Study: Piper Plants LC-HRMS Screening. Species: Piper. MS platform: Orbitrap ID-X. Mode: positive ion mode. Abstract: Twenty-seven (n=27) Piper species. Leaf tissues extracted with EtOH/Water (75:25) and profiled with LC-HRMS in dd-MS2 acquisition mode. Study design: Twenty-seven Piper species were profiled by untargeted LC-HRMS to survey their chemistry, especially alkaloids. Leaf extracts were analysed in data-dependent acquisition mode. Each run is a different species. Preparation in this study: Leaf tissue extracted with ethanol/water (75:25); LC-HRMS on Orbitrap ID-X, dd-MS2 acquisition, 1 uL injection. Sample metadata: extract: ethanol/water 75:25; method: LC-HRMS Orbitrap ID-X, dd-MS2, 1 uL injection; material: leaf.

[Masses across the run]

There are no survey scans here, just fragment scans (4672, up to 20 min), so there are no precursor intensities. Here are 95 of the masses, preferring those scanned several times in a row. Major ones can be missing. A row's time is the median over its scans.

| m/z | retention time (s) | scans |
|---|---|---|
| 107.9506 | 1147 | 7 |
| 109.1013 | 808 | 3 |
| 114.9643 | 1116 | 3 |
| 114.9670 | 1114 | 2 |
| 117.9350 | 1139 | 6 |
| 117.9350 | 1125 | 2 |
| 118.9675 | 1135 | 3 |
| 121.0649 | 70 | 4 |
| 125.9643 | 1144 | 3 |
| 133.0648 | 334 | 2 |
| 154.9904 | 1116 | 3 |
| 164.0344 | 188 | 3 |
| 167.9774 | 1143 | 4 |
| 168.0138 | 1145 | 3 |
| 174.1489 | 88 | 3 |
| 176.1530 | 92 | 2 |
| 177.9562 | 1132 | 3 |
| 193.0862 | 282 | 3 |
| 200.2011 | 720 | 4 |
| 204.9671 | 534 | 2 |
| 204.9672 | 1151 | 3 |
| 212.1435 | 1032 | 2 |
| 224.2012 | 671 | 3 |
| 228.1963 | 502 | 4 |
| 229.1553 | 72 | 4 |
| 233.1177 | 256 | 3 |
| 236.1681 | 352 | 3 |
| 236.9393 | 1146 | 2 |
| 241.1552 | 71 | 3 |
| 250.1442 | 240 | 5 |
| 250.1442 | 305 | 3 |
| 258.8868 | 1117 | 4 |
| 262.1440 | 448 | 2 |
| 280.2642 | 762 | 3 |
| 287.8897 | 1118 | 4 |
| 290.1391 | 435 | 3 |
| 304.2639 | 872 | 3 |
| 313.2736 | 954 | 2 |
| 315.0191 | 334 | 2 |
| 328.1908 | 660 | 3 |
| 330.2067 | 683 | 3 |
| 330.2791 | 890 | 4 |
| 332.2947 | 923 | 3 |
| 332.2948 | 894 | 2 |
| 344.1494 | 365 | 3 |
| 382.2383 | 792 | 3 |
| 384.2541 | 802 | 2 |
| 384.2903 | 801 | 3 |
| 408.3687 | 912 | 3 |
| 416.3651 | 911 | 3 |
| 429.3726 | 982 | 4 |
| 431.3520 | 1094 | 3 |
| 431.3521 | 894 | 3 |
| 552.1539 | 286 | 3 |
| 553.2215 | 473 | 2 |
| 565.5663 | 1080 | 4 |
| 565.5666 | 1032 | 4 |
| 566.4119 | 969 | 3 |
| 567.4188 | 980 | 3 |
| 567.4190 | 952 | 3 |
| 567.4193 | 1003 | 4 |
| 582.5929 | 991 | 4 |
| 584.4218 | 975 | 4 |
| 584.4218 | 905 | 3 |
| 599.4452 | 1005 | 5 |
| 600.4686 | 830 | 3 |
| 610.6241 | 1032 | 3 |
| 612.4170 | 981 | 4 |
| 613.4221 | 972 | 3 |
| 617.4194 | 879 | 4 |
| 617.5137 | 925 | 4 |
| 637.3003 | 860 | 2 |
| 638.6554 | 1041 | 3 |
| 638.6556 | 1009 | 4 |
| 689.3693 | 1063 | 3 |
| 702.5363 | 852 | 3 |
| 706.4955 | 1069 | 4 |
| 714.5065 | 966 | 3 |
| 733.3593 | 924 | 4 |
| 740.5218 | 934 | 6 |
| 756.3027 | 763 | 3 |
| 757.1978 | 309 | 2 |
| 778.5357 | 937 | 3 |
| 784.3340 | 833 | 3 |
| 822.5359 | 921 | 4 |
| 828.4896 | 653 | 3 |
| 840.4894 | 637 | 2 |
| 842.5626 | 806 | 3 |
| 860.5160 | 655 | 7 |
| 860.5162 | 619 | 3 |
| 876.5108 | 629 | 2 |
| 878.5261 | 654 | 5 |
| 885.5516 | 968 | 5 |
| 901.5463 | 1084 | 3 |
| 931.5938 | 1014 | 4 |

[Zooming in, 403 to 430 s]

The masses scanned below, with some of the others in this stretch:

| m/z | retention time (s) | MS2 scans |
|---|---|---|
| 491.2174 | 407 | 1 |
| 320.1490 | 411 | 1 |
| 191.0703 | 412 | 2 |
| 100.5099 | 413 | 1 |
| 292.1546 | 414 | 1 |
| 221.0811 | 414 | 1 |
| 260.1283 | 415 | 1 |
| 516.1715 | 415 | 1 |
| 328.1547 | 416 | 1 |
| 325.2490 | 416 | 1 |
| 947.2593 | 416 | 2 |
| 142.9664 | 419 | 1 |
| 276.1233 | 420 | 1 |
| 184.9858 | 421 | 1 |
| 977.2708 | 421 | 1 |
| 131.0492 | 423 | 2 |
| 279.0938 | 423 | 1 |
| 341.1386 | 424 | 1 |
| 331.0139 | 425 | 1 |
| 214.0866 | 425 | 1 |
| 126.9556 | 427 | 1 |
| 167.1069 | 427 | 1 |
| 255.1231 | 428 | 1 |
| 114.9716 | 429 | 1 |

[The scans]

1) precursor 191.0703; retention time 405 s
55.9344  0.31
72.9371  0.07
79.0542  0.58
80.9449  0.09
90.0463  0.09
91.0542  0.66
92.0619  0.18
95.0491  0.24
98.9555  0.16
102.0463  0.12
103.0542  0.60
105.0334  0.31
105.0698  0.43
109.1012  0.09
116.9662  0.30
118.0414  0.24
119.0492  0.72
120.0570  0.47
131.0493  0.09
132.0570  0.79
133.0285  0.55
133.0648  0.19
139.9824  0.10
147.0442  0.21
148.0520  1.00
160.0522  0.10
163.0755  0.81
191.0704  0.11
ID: Composition C11H11O3+; not identified further. Class: Cinnamic acids and derivatives.
Peaks:
  79.0542 C6H7+
  91.0542 C7H7+
  92.0619 C7H8+•
  95.0491 C6H7O+ (loss of C5H4O2)
  102.0463 C8H6+•
  103.0542 C8H7+ (loss of C3H4O3)
  105.0334 C7H5O+ (loss of C4H6O2)
  105.0698 C8H9+ (loss of C3H2O3)
  118.0414 C8H6O+•
  119.0492 C8H7O+ (loss of C3H4O2)
  120.0570 C8H8O+•
  131.0493 C9H7O+ (loss of C2H4O2)
  132.0570 C9H8O+•
  133.0285 C8H5O2+ (loss of C3H6O)
  133.0648 C9H9O+ (loss of C2H2O2)
  147.0442 C9H7O2+ (loss of C2H4O)
  148.0520 C9H8O2+•
  163.0755 C10H11O2+ (loss of CO)
  191.0704 C11H11O3+ precursor

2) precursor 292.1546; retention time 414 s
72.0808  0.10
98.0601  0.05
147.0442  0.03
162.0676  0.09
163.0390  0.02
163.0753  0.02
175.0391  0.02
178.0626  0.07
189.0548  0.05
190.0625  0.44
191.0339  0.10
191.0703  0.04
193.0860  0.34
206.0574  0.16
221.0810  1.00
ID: Composition C16H22NO4+; not identified further. Class: Cinnamic acids and derivatives.
Peaks:
  72.0808 C4H10N+
  98.0601 C5H8NO+
  189.0548 C11H9O3+
  190.0625 C11H10O3+•
  191.0339 C10H7O4+
  193.0860 C11H13O3+ (loss of C5H9NO)
  206.0574 C11H10O4+•
  221.0810 C12H13O4+ (loss of C4H9N)

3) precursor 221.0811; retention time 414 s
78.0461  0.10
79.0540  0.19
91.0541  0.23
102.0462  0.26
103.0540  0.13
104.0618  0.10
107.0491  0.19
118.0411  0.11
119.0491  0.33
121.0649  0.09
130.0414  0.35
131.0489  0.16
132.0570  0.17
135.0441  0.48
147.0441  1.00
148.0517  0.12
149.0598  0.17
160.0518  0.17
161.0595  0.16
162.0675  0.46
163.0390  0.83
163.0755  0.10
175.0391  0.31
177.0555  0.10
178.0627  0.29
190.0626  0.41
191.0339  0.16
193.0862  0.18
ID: Composition C12H13O4+; not identified further. Class: Cinnamic acids and derivatives.
Peaks:
  78.0461 C6H6+•
  79.0540 C6H7+
  91.0541 C7H7+
  102.0462 C8H6+•
  103.0540 C8H7+
  107.0491 C7H7O+
  118.0411 C8H6O+•
  119.0491 C8H7O+
  121.0649 C8H9O+
  130.0414 C9H6O+•
  131.0489 C9H7O+ (loss of C3H6O3)
  132.0570 C9H8O+•
  135.0441 C8H7O2+ (loss of C4H6O2)
  147.0441 C9H7O2+ (loss of C3H6O2)
  148.0517 C9H8O2+•
  149.0598 C9H9O2+ (loss of C3H4O2)
  160.0518 C10H8O2+•
  161.0595 C10H9O2+ (loss of C2H4O2)
  162.0675 C10H10O2+•
  163.0390 C9H7O3+ (loss of C3H6O)
  163.0755 C10H11O2+ (loss of C2H2O2)
  175.0391 C10H7O3+ (loss of C2H6O)
  178.0627 C10H10O3+•
  190.0626 C11H10O3+•
  191.0339 C10H7O4+ (loss of C2H6)
  193.0862 C11H13O3+ (loss of CO)

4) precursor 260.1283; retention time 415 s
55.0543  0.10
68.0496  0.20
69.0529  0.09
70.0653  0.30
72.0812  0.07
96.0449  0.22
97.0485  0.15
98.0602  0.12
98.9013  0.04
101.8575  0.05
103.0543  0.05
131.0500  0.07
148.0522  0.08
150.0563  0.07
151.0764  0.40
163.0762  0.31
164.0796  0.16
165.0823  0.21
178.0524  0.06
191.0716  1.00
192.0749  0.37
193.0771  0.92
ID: Tentative composition C15H18NO3+.

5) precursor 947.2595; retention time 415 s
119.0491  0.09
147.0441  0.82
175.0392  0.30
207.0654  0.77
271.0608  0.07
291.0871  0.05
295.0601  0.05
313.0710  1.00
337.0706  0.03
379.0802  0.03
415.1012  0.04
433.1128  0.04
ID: Tentative composition C47H47O21+. Class: Flavonoids.
Peaks:
  119.0491 C8H7O+
  147.0441 C9H7O2+
  175.0392 C10H7O3+
  207.0654 C11H11O4+
  271.0608 C15H11O5+
  291.0871 C15H15O6+
  295.0601 C17H11O5+
  313.0710 C17H13O6+
  415.1012 C21H19O9+

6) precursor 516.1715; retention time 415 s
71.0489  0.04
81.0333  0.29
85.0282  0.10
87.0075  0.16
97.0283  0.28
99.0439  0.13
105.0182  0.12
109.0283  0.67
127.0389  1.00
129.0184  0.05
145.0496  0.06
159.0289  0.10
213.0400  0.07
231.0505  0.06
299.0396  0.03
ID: Likely formula C22H26O13 ([M+NH4]+, ion C22H30NO13+).
Peaks:
  71.0489 C4H7O+
  81.0333 C5H5O+
  85.0282 C4H5O2+
  87.0075 C3H3O3+
  97.0283 C5H5O2+
  99.0439 C5H7O2+
  105.0182 C3H5O4+
  109.0283 C6H5O2+
  127.0389 C6H7O3+
  129.0184 C5H5O4+
  145.0496 C6H9O4+
  159.0289 C6H7O5+
  213.0400 C9H9O6+
  231.0505 C9H11O7+

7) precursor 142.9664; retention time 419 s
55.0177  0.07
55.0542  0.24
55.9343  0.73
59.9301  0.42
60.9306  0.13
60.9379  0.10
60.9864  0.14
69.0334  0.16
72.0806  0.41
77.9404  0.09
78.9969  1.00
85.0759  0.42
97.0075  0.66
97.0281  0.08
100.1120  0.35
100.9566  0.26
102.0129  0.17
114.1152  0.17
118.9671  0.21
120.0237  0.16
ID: Neutral losses: C2H2O to 100.9566.

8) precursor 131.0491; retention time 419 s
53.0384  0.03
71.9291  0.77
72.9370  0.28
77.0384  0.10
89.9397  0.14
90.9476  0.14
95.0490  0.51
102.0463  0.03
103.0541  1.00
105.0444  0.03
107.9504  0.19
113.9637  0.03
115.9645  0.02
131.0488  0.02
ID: Composition C9H7O+; not identified further. Much of the strong signal is not assigned to this ion.

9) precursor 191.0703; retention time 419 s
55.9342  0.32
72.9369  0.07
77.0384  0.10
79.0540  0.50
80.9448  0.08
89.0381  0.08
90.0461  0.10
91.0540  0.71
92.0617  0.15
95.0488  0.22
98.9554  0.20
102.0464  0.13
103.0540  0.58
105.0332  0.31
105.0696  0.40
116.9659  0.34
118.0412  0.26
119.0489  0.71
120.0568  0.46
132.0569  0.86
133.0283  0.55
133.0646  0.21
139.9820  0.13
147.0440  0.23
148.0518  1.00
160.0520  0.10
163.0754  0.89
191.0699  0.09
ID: Composition C11H11O3+; not identified further. Class: Cinnamic acids and derivatives. Possibly formed in the source.
Peaks:
  77.0384 C6H5+
  79.0540 C6H7+
  89.0381 C7H5+
  91.0540 C7H7+
  92.0617 C7H8+•
  95.0488 C6H7O+ (loss of C5H4O2)
  102.0464 C8H6+•
  103.0540 C8H7+ (loss of C3H4O3)
  105.0332 C7H5O+ (loss of C4H6O2)
  105.0696 C8H9+ (loss of C3H2O3)
  118.0412 C8H6O+•
  119.0489 C8H7O+ (loss of C3H4O2)
  120.0568 C8H8O+•
  132.0569 C9H8O+•
  133.0283 C8H5O2+ (loss of C3H6O)
  133.0646 C9H9O+ (loss of C2H2O2)
  147.0440 C9H7O2+ (loss of C2H4O)
  148.0518 C9H8O2+•
  160.0520 C10H8O2+•
  163.0754 C10H11O2+ (loss of CO)
  191.0699 C11H11O3+ precursor

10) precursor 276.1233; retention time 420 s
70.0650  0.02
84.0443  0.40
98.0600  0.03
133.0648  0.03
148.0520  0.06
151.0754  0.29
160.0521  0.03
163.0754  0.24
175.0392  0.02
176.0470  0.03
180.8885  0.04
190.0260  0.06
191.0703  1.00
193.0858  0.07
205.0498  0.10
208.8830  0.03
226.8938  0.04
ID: Composition C15H18NO4+; not identified further.
Peaks:
  84.0443 C4H6NO+
  151.0754 C9H11O2+
  163.0754 C10H11O2+
  191.0703 C11H11O3+ (loss of C4H7NO)
  193.0858 C11H13O3+ (loss of C4H5NO)
  205.0498 C11H9O4+ (loss of C4H9N)

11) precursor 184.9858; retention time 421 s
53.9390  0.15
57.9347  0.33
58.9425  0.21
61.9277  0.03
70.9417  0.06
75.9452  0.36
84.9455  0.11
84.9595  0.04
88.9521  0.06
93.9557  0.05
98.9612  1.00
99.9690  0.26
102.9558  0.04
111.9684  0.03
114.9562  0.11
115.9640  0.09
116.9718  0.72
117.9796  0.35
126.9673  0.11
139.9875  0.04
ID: Likely inorganic or metal-containing ion.

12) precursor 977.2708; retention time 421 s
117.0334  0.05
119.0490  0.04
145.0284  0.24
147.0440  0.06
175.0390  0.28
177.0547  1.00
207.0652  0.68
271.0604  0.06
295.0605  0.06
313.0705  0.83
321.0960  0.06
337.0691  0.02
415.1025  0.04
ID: Composition C48H49O22+; not identified further. Class: Flavonoids.
Peaks:
  117.0334 C8H5O+
  145.0284 C9H5O2+
  147.0440 C9H7O2+
  175.0390 C10H7O3+
  177.0547 C10H9O3+
  207.0652 C11H11O4+
  271.0604 C15H11O5+
  295.0605 C17H11O5+
  313.0705 C17H13O6+
  321.0960 C16H17O7+
  415.1025 C21H19O9+

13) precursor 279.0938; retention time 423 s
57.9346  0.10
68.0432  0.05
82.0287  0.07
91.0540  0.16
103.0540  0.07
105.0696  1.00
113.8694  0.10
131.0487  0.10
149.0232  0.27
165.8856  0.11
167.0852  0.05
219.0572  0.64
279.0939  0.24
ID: Small ions: 91.0540 C7H7+, 82.0287 C4H4NO+.

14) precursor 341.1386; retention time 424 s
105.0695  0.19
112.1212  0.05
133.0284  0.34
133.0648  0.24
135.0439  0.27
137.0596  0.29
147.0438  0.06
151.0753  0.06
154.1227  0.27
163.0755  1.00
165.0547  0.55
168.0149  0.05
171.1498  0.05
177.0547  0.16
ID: Composition C20H21O5+; not identified further.
Peaks:
  105.0695 C8H9+
  133.0284 C8H5O2+
  133.0648 C9H9O+
  135.0439 C8H7O2+
  137.0596 C8H9O2+
  147.0438 C9H7O2+
  151.0753 C9H11O2+
  163.0755 C10H11O2+
  165.0547 C9H9O3+
  177.0547 C10H9O3+

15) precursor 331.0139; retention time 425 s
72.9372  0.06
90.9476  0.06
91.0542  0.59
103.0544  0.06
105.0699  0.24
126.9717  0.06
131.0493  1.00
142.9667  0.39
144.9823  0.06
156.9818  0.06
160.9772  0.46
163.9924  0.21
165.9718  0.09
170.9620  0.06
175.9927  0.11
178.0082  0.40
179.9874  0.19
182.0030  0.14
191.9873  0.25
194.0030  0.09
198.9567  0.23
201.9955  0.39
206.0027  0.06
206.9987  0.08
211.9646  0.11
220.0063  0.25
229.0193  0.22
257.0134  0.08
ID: Small ions: 105.0699 C8H9+, 103.0544 C8H7+, 91.0542 C7H7+.

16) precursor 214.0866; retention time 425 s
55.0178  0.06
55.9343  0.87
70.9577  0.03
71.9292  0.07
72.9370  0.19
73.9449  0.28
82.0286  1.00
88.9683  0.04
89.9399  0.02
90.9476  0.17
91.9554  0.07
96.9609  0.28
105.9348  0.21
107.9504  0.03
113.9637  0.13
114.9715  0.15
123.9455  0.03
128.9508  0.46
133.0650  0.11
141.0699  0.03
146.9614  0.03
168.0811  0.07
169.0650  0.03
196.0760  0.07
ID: Tentative composition C13H12NO2+. The call may need more than this one scan. Much of the strong signal is not assigned to this ion.

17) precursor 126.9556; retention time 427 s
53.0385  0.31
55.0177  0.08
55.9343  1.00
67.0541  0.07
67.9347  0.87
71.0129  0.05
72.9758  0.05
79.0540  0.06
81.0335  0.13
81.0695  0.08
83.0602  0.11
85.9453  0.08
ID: Not annotated.

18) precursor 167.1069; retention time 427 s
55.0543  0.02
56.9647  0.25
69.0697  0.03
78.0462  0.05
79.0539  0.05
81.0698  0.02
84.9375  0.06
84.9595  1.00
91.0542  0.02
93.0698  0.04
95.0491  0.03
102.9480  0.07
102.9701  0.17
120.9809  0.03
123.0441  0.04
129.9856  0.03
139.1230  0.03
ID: Tentative composition C10H15O2+. Much of the strong signal is not assigned to this ion.

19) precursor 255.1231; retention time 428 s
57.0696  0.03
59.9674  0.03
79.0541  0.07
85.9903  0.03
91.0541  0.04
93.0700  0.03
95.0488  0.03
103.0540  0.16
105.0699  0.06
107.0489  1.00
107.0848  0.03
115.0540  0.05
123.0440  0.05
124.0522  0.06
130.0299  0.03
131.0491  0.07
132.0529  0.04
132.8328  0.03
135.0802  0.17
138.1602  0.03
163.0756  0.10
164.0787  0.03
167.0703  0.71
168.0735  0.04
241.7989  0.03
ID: Likely formula C13H18O5 ([M+H]+, ion C13H19O5+).
Ranked candidates for C13H18O5 [M+H]+:
  COc1cc(CCCOC(C)=O)cc(OC)c1O (in silico), p=0.19
  not listed, p=0.81
Peaks:
  79.0541 C6H7+
  91.0541 C7H7+
  103.0540 C8H7+
  105.0699 C8H9+
  107.0489 C7H7O+
  115.0540 C9H7+
  123.0440 C7H7O2+
  131.0491 C9H7O+
  135.0802 C9H11O+
  163.0756 C10H11O2+ (loss of C3H8O3)
  167.0703 C9H11O3+ (loss of C4H8O2)

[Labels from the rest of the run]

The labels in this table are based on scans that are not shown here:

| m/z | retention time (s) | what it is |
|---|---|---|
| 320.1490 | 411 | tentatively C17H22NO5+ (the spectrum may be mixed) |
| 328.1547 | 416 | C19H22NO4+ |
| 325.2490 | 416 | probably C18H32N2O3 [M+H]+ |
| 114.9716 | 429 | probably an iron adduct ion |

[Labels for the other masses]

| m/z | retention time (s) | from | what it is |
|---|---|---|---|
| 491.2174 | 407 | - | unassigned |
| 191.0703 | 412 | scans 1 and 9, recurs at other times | C11H11O3+ (perhaps background, or a peak's tail) |
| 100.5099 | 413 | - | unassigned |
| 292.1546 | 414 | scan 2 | C16H22NO4+ |
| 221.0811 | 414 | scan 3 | C12H13O4+ |
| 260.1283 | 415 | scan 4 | tentatively C15H18NO3+ |
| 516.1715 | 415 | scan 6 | probably C22H26O13 [M+NH4]+ |
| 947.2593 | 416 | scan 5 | tentatively C47H47O21+ |
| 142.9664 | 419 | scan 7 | unassigned |
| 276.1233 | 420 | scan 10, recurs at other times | C15H18NO4+ (perhaps background, or a peak's tail) |
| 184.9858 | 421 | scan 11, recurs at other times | probably an inorganic or metal-containing ion (perhaps background, or a peak's tail) |
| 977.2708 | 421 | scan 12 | C48H49O22+ |
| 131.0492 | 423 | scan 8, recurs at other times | probably C9H7O+ (the spectrum may be mixed) (perhaps background, or a peak's tail) |
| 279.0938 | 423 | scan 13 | unassigned |
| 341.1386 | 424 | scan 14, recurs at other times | C20H21O5+ (perhaps background, or a peak's tail) |
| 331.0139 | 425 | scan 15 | unassigned |
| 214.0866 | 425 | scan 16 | tentatively C13H12NO2+ (the spectrum may be mixed) |
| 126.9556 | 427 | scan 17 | unassigned |
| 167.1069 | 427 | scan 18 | tentatively C10H15O2+ (the spectrum may be mixed) |
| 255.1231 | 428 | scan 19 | probably C13H18O5 [M+H]+ |